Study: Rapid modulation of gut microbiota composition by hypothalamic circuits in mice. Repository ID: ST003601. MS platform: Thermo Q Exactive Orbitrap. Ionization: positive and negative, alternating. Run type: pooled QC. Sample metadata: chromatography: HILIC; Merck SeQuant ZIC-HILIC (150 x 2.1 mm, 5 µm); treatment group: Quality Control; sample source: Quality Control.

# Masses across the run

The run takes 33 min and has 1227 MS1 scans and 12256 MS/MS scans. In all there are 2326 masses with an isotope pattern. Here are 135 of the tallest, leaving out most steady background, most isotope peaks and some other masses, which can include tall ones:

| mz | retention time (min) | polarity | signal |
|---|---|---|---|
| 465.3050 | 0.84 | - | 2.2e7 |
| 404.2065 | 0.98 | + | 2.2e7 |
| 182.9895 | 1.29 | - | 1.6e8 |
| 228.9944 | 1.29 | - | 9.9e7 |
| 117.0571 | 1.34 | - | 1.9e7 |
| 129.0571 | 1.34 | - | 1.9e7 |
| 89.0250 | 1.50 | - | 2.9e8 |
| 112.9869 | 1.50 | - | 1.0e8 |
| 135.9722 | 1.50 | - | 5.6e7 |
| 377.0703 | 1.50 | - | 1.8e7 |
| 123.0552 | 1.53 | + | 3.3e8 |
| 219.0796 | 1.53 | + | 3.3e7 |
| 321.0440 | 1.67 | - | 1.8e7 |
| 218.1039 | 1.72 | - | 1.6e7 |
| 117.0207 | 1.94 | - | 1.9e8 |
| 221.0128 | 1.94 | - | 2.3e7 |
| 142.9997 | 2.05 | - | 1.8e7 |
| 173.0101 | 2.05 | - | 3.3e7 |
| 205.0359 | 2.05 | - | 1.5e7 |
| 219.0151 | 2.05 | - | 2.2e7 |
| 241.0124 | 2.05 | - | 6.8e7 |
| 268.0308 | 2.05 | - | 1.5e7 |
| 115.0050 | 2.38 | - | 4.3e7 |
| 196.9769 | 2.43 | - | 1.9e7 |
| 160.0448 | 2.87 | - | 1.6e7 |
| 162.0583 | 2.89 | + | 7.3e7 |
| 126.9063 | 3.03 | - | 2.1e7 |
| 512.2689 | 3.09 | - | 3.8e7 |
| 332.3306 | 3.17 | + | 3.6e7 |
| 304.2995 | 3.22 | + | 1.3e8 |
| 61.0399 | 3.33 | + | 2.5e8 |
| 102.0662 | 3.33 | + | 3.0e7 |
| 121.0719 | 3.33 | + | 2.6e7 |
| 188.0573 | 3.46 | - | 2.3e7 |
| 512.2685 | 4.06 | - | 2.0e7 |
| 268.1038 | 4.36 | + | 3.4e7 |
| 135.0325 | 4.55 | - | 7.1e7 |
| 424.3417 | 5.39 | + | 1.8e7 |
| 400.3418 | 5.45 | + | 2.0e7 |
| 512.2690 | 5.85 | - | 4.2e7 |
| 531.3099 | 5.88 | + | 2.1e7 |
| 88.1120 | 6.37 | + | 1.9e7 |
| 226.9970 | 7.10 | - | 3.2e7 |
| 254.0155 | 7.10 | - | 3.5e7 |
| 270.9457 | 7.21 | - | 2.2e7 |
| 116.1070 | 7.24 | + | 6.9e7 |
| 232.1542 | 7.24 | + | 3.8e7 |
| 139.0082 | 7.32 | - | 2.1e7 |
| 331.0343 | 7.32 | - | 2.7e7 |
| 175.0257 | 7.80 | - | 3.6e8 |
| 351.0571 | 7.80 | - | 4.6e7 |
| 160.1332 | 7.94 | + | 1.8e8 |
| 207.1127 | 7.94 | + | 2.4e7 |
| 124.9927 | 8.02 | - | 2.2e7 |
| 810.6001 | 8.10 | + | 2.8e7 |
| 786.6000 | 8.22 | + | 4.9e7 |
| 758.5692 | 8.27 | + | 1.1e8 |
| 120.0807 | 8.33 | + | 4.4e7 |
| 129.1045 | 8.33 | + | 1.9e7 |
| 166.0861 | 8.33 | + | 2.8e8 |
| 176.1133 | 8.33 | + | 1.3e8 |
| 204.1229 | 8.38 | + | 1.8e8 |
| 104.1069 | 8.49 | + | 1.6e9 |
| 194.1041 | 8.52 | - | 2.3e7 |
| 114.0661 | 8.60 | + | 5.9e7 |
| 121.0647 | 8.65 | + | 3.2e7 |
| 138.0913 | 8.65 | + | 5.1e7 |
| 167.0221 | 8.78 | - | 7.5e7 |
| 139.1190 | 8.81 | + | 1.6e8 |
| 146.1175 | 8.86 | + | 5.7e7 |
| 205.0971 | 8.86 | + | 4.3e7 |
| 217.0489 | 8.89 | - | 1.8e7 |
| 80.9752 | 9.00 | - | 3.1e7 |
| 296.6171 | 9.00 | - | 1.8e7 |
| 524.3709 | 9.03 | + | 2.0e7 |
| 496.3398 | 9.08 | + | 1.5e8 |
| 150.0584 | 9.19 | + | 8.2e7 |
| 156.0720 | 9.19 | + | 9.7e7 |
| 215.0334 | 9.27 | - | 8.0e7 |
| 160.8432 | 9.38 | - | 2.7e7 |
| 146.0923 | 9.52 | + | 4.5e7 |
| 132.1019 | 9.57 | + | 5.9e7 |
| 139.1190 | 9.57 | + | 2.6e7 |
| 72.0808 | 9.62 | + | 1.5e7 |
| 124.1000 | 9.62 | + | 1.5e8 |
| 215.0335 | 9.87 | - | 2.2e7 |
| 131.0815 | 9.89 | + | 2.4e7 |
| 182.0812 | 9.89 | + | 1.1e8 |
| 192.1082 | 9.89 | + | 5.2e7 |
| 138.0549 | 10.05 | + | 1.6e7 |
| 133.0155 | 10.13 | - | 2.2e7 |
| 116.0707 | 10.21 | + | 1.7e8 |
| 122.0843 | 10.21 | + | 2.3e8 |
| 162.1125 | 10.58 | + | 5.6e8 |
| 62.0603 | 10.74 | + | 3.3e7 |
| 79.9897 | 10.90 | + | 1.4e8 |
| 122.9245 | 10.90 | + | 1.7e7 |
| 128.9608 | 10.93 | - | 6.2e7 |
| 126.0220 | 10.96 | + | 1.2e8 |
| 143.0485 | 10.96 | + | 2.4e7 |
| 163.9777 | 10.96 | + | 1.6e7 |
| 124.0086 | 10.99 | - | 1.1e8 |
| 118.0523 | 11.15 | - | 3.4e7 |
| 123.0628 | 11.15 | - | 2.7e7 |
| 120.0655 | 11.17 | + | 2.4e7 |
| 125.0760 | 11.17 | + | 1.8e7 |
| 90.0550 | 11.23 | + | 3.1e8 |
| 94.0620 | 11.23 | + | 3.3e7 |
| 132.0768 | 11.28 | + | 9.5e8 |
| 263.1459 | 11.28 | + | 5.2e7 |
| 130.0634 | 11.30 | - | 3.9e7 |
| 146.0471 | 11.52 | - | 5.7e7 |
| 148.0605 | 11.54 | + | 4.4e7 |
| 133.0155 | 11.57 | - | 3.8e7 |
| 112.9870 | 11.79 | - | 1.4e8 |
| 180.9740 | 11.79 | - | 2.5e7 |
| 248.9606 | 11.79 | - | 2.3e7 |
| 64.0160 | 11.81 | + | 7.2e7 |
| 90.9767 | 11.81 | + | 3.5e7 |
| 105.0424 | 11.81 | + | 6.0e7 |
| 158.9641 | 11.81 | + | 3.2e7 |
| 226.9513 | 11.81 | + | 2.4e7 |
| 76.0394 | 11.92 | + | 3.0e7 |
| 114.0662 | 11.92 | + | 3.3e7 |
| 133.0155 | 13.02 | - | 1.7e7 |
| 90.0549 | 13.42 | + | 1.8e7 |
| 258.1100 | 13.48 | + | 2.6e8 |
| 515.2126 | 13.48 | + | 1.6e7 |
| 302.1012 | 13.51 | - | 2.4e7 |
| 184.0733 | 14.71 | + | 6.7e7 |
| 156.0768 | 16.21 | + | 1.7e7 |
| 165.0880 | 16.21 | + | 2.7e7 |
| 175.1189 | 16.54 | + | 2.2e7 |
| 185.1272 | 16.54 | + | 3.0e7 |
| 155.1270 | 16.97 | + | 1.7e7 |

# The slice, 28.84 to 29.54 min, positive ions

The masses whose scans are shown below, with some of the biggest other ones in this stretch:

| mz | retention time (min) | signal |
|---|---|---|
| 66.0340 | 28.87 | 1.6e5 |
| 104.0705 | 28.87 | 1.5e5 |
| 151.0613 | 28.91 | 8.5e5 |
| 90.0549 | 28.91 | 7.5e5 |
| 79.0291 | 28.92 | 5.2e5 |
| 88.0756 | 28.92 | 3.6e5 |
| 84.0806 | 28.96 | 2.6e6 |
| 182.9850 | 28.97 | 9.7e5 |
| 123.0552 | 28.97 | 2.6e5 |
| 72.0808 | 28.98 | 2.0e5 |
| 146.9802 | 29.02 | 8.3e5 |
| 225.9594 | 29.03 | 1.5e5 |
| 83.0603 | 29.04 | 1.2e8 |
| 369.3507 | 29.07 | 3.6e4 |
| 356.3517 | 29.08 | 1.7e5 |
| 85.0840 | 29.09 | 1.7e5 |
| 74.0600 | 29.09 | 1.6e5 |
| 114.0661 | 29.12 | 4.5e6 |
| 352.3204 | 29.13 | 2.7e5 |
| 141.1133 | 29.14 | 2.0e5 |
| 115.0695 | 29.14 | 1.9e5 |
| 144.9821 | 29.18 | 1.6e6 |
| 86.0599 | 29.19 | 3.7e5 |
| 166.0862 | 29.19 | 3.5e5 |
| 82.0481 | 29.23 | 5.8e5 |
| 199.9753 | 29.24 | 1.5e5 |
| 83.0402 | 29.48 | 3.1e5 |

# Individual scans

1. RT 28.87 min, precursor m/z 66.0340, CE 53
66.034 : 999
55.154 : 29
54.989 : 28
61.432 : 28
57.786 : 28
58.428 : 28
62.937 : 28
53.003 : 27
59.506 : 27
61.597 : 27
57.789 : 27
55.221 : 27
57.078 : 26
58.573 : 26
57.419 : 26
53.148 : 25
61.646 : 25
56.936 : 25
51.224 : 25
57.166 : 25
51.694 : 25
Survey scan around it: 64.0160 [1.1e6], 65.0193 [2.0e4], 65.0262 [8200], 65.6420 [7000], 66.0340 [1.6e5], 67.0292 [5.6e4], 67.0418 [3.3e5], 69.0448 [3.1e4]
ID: Tentative composition C4H4N+. This ion alone may not settle the call.

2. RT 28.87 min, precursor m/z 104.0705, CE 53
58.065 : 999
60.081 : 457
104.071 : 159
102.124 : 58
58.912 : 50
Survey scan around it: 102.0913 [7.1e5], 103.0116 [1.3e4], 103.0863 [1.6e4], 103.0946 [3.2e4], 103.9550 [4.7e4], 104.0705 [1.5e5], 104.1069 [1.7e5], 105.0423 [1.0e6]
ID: Ion C4H10NO2+, likely [M+H]+ of C4H9NO2; structure open. The spectrum may be mixed.
Structure candidates for C4H9NO2 [M+H]+, most likely first:
  0.10 Dimethylglycine, CN(C)CC(=O)O
  0.06 N-Ethylglycine, CCNCC(=O)O
  0.04 3-amino-1-hydroxybutan-2-one, CC(N)C(=O)CO
  0.03 2-aminobutyric acid, CCC(N)C(=O)O
  0.77 not listed
Fragment ions:
  m/z 104.071 precursor
  m/z 60.081 C3H10N+ loss of CO2
  m/z 58.065 C3H8N+ loss of CH2O2

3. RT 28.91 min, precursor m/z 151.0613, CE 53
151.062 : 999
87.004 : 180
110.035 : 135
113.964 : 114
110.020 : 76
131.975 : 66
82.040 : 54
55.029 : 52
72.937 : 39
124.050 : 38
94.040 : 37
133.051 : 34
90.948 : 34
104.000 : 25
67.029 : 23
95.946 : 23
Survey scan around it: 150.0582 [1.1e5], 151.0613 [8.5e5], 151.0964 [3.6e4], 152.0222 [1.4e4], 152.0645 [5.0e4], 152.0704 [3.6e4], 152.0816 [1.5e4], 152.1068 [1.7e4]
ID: The ion is C6H7N4O+.

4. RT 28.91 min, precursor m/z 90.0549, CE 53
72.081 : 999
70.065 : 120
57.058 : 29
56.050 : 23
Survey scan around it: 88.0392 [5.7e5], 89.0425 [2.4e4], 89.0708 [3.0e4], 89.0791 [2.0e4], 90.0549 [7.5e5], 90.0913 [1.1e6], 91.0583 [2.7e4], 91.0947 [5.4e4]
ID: The ion is C3H8NO2+. Much of the strong signal is not assigned to this ion. The spectrum may be mixed.

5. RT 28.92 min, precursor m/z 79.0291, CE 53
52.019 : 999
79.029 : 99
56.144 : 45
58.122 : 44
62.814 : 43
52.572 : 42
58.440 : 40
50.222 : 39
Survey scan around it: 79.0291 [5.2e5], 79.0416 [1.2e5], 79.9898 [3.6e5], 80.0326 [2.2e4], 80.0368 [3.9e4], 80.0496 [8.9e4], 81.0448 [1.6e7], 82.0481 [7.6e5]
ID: Ion C4H3N2+, likely [M+H]+ of C4H2N2; structure open. This scan alone may not settle the call.
Fragment ions:
  m/z 79.029 precursor
  m/z 52.019 C3H2N+ loss of HCN

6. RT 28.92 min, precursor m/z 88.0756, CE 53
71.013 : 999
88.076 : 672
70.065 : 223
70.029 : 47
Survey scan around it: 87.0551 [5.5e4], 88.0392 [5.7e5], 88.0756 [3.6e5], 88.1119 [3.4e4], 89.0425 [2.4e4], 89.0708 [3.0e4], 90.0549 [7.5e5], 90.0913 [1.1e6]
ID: Ion C4H10NO+, likely [M+H]+ of C4H9NO; structure open. The spectrum may be mixed.

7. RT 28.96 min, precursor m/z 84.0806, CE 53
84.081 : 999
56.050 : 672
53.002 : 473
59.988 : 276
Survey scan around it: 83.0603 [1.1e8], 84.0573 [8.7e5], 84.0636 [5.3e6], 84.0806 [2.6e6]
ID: The ion is C5H10N+. The spectrum may be mixed.

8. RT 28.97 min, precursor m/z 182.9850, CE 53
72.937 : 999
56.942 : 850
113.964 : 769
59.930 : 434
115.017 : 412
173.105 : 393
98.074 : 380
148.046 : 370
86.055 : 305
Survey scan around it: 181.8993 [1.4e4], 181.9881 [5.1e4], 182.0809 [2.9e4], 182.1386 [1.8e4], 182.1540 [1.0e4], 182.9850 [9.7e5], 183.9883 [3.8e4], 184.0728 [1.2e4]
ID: Reads as inorganic or metal-containing ion. This scan alone may not settle the call.

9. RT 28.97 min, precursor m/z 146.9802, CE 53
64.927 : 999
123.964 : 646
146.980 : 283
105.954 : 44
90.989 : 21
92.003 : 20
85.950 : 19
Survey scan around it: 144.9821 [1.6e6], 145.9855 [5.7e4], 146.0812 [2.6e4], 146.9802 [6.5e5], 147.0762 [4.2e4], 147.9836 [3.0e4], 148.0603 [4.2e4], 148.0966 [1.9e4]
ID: Reads as inorganic or metal-containing ion.

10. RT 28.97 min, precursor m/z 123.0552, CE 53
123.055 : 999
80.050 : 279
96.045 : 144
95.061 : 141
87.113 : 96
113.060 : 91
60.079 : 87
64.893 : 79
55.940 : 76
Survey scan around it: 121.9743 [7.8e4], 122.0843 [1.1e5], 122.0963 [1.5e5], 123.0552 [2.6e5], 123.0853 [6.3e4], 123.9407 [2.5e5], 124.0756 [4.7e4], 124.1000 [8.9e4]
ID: [M+H]+ of C6H6N2O, probably Nicotinamide, NC(=O)c1cccnc1. Class: Pyridines and derivatives. This scan alone may not settle the call.
Structure candidates for C6H6N2O [M+H]+, most likely first:
  0.83 Nicotinamide, NC(=O)c1cccnc1
  0.03 Isonicotinamide, NC(=O)c1ccncc1
  0.14 not listed
Fragment ions:
  m/z 123.055 precursor
  m/z 96.045 C5H6NO+ loss of HCN
  m/z 95.061 C5H7N2+ loss of CO
  m/z 80.050 C5H6N+ loss of HNCO

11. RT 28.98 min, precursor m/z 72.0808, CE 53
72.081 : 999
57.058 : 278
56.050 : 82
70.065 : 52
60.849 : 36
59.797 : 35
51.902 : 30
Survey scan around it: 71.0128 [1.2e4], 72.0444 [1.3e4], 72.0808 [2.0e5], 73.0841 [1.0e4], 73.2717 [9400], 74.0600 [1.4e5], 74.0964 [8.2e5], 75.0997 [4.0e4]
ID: The ion is C4H10N+.
Fragment ions:
  m/z 72.081 precursor
  m/z 56.050 C3H6N+ loss of CH4

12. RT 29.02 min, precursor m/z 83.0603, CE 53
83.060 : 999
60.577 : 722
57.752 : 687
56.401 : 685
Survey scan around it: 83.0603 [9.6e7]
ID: The ion is C4H7N2+. This scan alone may not settle the call. Much of the strong signal is not assigned to this ion.

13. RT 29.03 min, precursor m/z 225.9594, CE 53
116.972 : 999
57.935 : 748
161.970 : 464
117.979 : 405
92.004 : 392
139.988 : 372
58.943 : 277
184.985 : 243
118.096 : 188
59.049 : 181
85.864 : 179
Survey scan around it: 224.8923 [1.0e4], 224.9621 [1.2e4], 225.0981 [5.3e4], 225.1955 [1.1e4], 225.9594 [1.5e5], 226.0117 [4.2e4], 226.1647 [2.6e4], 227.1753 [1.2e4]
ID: Reads as inorganic or metal-containing ion.

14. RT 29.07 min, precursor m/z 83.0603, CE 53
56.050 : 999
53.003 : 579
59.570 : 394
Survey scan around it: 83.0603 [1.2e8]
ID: Ion C4H7N2+, likely [M+H]+ of C4H6N2; structure open.
Structure candidates for C4H6N2 [M+H]+, most likely first:
  0.14 Fomepizole, Cc1cn[nH]c1
  0.06 1-Methylimidazole, Cn1ccnc1
  0.05 4-methylimidazole, Cc1cnc[nH]1
  0.75 not listed
Fragment ions:
  m/z 56.050 C3H6N+ loss of HCN

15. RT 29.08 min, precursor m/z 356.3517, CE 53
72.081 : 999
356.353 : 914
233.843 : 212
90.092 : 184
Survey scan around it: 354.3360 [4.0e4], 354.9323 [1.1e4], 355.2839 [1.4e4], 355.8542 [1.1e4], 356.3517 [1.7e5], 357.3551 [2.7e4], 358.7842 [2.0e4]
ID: The ion is C22H46NO2+.
Structure candidates for C22H45NO2 [M+H]+, most likely first:
  0.22 2-(dimethylamino)ethyl octadecanoate, CCCCCCCCCCCCCCCCCC(=O)OCCN(C)C
  0.03 4-aminobutyl octadecanoate, CCCCCCCCCCCCCCCCCC(=O)OCCCCN
  0.75 not listed
Fragment ions:
  m/z 356.353 precursor
  m/z 90.092 C4H12NO+
  m/z 72.081 C4H10N+

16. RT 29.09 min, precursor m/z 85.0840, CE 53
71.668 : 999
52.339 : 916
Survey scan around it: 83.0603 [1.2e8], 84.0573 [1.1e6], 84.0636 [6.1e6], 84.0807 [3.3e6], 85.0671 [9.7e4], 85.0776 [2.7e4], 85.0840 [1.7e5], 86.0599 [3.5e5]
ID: Tentative composition C5H10N+. The selected precursor is its M+1 isotope peak. The spectrum may be mixed.

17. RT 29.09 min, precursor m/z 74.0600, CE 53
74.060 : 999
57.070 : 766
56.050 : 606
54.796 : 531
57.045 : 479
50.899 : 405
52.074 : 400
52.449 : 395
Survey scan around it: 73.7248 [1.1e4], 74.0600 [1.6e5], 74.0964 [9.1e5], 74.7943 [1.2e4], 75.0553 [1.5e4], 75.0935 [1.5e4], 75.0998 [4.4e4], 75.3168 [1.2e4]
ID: Ion C3H8NO+, likely [M+H]+ of C3H7NO; structure open. The spectrum may be mixed.

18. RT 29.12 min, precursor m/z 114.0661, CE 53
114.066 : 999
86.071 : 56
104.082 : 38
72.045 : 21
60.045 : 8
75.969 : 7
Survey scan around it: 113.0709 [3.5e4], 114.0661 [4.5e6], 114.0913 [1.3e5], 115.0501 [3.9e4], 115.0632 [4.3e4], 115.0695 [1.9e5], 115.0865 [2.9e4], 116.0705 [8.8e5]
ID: Ion C4H8N3O+, likely [M+H]+ of C4H7N3O; structure open.
Structure candidates for C4H7N3O [M+H]+, most likely first:
  0.31 Creatinine, Cn1cc(O)nc1N
  0.69 not listed
Fragment ions:
  m/z 114.066 precursor
  m/z 86.071 C3H8N3+ loss of CO
  m/z 72.045 C3H6NO+ loss of CH2N2
  m/z 60.045 C2H6NO+ loss of C2H2N2

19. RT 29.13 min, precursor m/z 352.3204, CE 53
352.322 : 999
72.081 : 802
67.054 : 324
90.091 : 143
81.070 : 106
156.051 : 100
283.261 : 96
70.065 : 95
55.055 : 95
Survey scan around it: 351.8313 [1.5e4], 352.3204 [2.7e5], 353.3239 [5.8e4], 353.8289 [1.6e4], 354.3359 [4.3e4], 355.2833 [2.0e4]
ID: [M+H]+ of C22H41NO2; a weak lead is 2-(dimethylamino)ethyl (9Z,12Z)-octadeca-9,12-dienoate, CCCCCC=CCC=CCCCCCCCC(=O)OCCN(C)C or something close to it. Class: Fatty Acyls.
Fragment ions:
  m/z 352.322 precursor
  m/z 90.091 C4H12NO+
  m/z 81.070 C6H9+
  m/z 72.081 C4H10N+
  m/z 70.065 C4H8N+
  m/z 67.054 C5H7+
  m/z 55.055 C4H7+

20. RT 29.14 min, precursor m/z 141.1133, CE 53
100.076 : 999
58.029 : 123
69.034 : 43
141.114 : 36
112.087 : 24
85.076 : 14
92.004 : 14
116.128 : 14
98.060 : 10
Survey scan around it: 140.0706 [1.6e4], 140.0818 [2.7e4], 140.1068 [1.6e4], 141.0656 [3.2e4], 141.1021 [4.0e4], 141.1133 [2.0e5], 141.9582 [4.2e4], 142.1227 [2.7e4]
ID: Tentative composition C6H13N4+. This scan alone may not settle the call.

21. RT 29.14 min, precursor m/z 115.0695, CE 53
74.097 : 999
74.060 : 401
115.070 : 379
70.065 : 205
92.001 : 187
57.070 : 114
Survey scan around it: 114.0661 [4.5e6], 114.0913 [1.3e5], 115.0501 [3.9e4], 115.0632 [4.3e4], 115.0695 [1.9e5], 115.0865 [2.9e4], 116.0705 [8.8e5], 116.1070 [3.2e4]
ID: Tentative composition C4H8N3O+. The selected precursor is its M+1 isotope peak.

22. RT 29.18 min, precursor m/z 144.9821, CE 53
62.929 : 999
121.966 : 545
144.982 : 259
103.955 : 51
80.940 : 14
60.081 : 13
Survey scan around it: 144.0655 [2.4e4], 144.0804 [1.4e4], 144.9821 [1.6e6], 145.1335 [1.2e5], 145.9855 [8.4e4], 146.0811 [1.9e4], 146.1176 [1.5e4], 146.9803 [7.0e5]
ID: Reads as inorganic or metal-containing ion.

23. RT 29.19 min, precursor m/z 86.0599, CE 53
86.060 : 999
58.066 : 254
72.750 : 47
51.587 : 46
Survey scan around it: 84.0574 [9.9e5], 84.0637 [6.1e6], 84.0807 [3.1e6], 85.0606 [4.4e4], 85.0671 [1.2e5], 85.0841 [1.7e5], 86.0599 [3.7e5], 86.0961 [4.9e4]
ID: Ion C4H8NO+, likely [M+H]+ of C4H7NO; structure open. This scan alone may not settle the call.
Fragment ions:
  m/z 86.060 precursor
  m/z 58.066 C3H8N+ loss of CO

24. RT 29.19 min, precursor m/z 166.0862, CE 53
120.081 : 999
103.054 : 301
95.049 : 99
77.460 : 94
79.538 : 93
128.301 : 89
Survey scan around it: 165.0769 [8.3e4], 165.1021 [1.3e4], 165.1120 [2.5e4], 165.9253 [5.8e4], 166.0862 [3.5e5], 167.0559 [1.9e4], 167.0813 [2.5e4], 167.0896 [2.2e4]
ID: Phenylalanine, NC(Cc1ccccc1)C(=O)O; C9H11NO2, [M+H]+. No standard was run. Class: Carboxylic acids and derivatives.
Structure candidates for C9H11NO2 [M+H]+, most likely first:
  0.95 Phenylalanine, NC(Cc1ccccc1)C(=O)O
  0.05 not listed
Fragment ions:
  m/z 120.081 C8H10N+ phenylalanine immonium
  m/z 103.054 C8H7+ loss of CH5NO2
  m/z 95.049 C6H7O+ loss of C3H5NO

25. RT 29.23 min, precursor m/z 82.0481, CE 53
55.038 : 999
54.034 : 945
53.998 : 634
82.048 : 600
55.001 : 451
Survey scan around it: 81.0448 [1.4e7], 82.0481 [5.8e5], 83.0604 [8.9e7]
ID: The ion is C4H5N2+. The selected precursor is its M+1 isotope peak.

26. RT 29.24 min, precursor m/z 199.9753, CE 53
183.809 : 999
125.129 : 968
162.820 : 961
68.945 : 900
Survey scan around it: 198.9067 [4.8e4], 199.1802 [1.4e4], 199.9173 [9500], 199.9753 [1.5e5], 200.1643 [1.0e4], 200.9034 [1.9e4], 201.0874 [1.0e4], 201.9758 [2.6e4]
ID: Reads as inorganic or metal-containing ion.

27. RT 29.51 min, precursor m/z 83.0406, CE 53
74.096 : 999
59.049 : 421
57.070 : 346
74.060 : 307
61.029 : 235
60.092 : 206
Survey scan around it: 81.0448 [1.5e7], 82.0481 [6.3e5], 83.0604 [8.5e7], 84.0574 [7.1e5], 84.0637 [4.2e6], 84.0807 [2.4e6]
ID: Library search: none. Formula: undetermined. The spectrum may be mixed.

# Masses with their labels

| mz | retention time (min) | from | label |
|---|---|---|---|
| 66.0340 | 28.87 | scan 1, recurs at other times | tentatively C4H4N+ (perhaps background, or a peak's tail) |
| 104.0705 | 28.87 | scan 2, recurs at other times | probably C4H9NO2 [M+H]+ (the spectrum may be mixed) (perhaps background, or a peak's tail) |
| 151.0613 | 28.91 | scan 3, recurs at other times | probably C6H7N4O+ (perhaps background, or a peak's tail) |
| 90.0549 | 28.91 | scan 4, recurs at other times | probably C3H8NO2+ (the spectrum may be mixed) (perhaps background, or a peak's tail) |
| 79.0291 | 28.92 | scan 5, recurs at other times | probably C4H2N2 [M+H]+ (perhaps background, or a peak's tail) |
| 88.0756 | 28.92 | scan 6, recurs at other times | probably C4H9NO [M+H]+ (the spectrum may be mixed) (perhaps background, or a peak's tail) |
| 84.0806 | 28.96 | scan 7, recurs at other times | probably C5H10N+ (the spectrum may be mixed) (perhaps background, or a peak's tail) |
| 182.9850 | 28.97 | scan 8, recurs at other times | probably an inorganic or metal-containing ion (perhaps background, or a peak's tail) |
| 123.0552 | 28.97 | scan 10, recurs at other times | likely Nicotinamide, C6H6N2O [M+H]+ (perhaps background, or a peak's tail) |
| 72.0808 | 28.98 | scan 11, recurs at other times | C4H10N+ (perhaps background, or a peak's tail) |
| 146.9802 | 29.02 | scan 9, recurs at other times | probably an inorganic or metal-containing ion (perhaps background, or a peak's tail) |
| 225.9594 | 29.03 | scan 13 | probably an inorganic or metal-containing ion |
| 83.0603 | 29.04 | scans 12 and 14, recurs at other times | probably C4H6N2 [M+H]+ (perhaps background, or a peak's tail) |
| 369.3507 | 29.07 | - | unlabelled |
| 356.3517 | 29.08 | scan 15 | C22H46NO2+ |
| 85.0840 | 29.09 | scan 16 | perhaps an isotope peak of C5H10N+ |
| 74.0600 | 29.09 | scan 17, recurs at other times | probably C3H7NO [M+H]+ (the spectrum may be mixed) (perhaps background, or a peak's tail) |
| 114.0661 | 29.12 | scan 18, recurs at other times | probably C4H7N3O [M+H]+ (perhaps background, or a peak's tail) |
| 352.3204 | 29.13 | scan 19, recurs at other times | tentatively 2-(dimethylamino)ethyl (9Z,12Z)-octadeca-9,12-dienoate or an isomer, C22H41NO2 [M+H]+ (perhaps background, or a peak's tail) |
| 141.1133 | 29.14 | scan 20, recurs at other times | tentatively C6H13N4+ (perhaps background, or a peak's tail) |
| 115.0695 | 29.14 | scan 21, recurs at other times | perhaps an isotope peak of C4H8N3O+ (perhaps background, or a peak's tail) |
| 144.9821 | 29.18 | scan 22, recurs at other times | probably an inorganic or metal-containing ion (perhaps background, or a peak's tail) |
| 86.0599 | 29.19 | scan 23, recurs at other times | probably C4H7NO [M+H]+ (perhaps background, or a peak's tail) |
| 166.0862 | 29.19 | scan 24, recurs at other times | Phenylalanine, C9H11NO2 [M+H]+ (perhaps background, or a peak's tail) |
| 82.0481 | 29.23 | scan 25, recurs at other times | perhaps an isotope peak of C4H5N2+ (perhaps background, or a peak's tail) |
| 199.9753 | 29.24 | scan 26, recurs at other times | probably an inorganic or metal-containing ion (perhaps background, or a peak's tail) |
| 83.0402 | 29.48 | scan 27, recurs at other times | unlabelled (perhaps background, or a peak's tail) |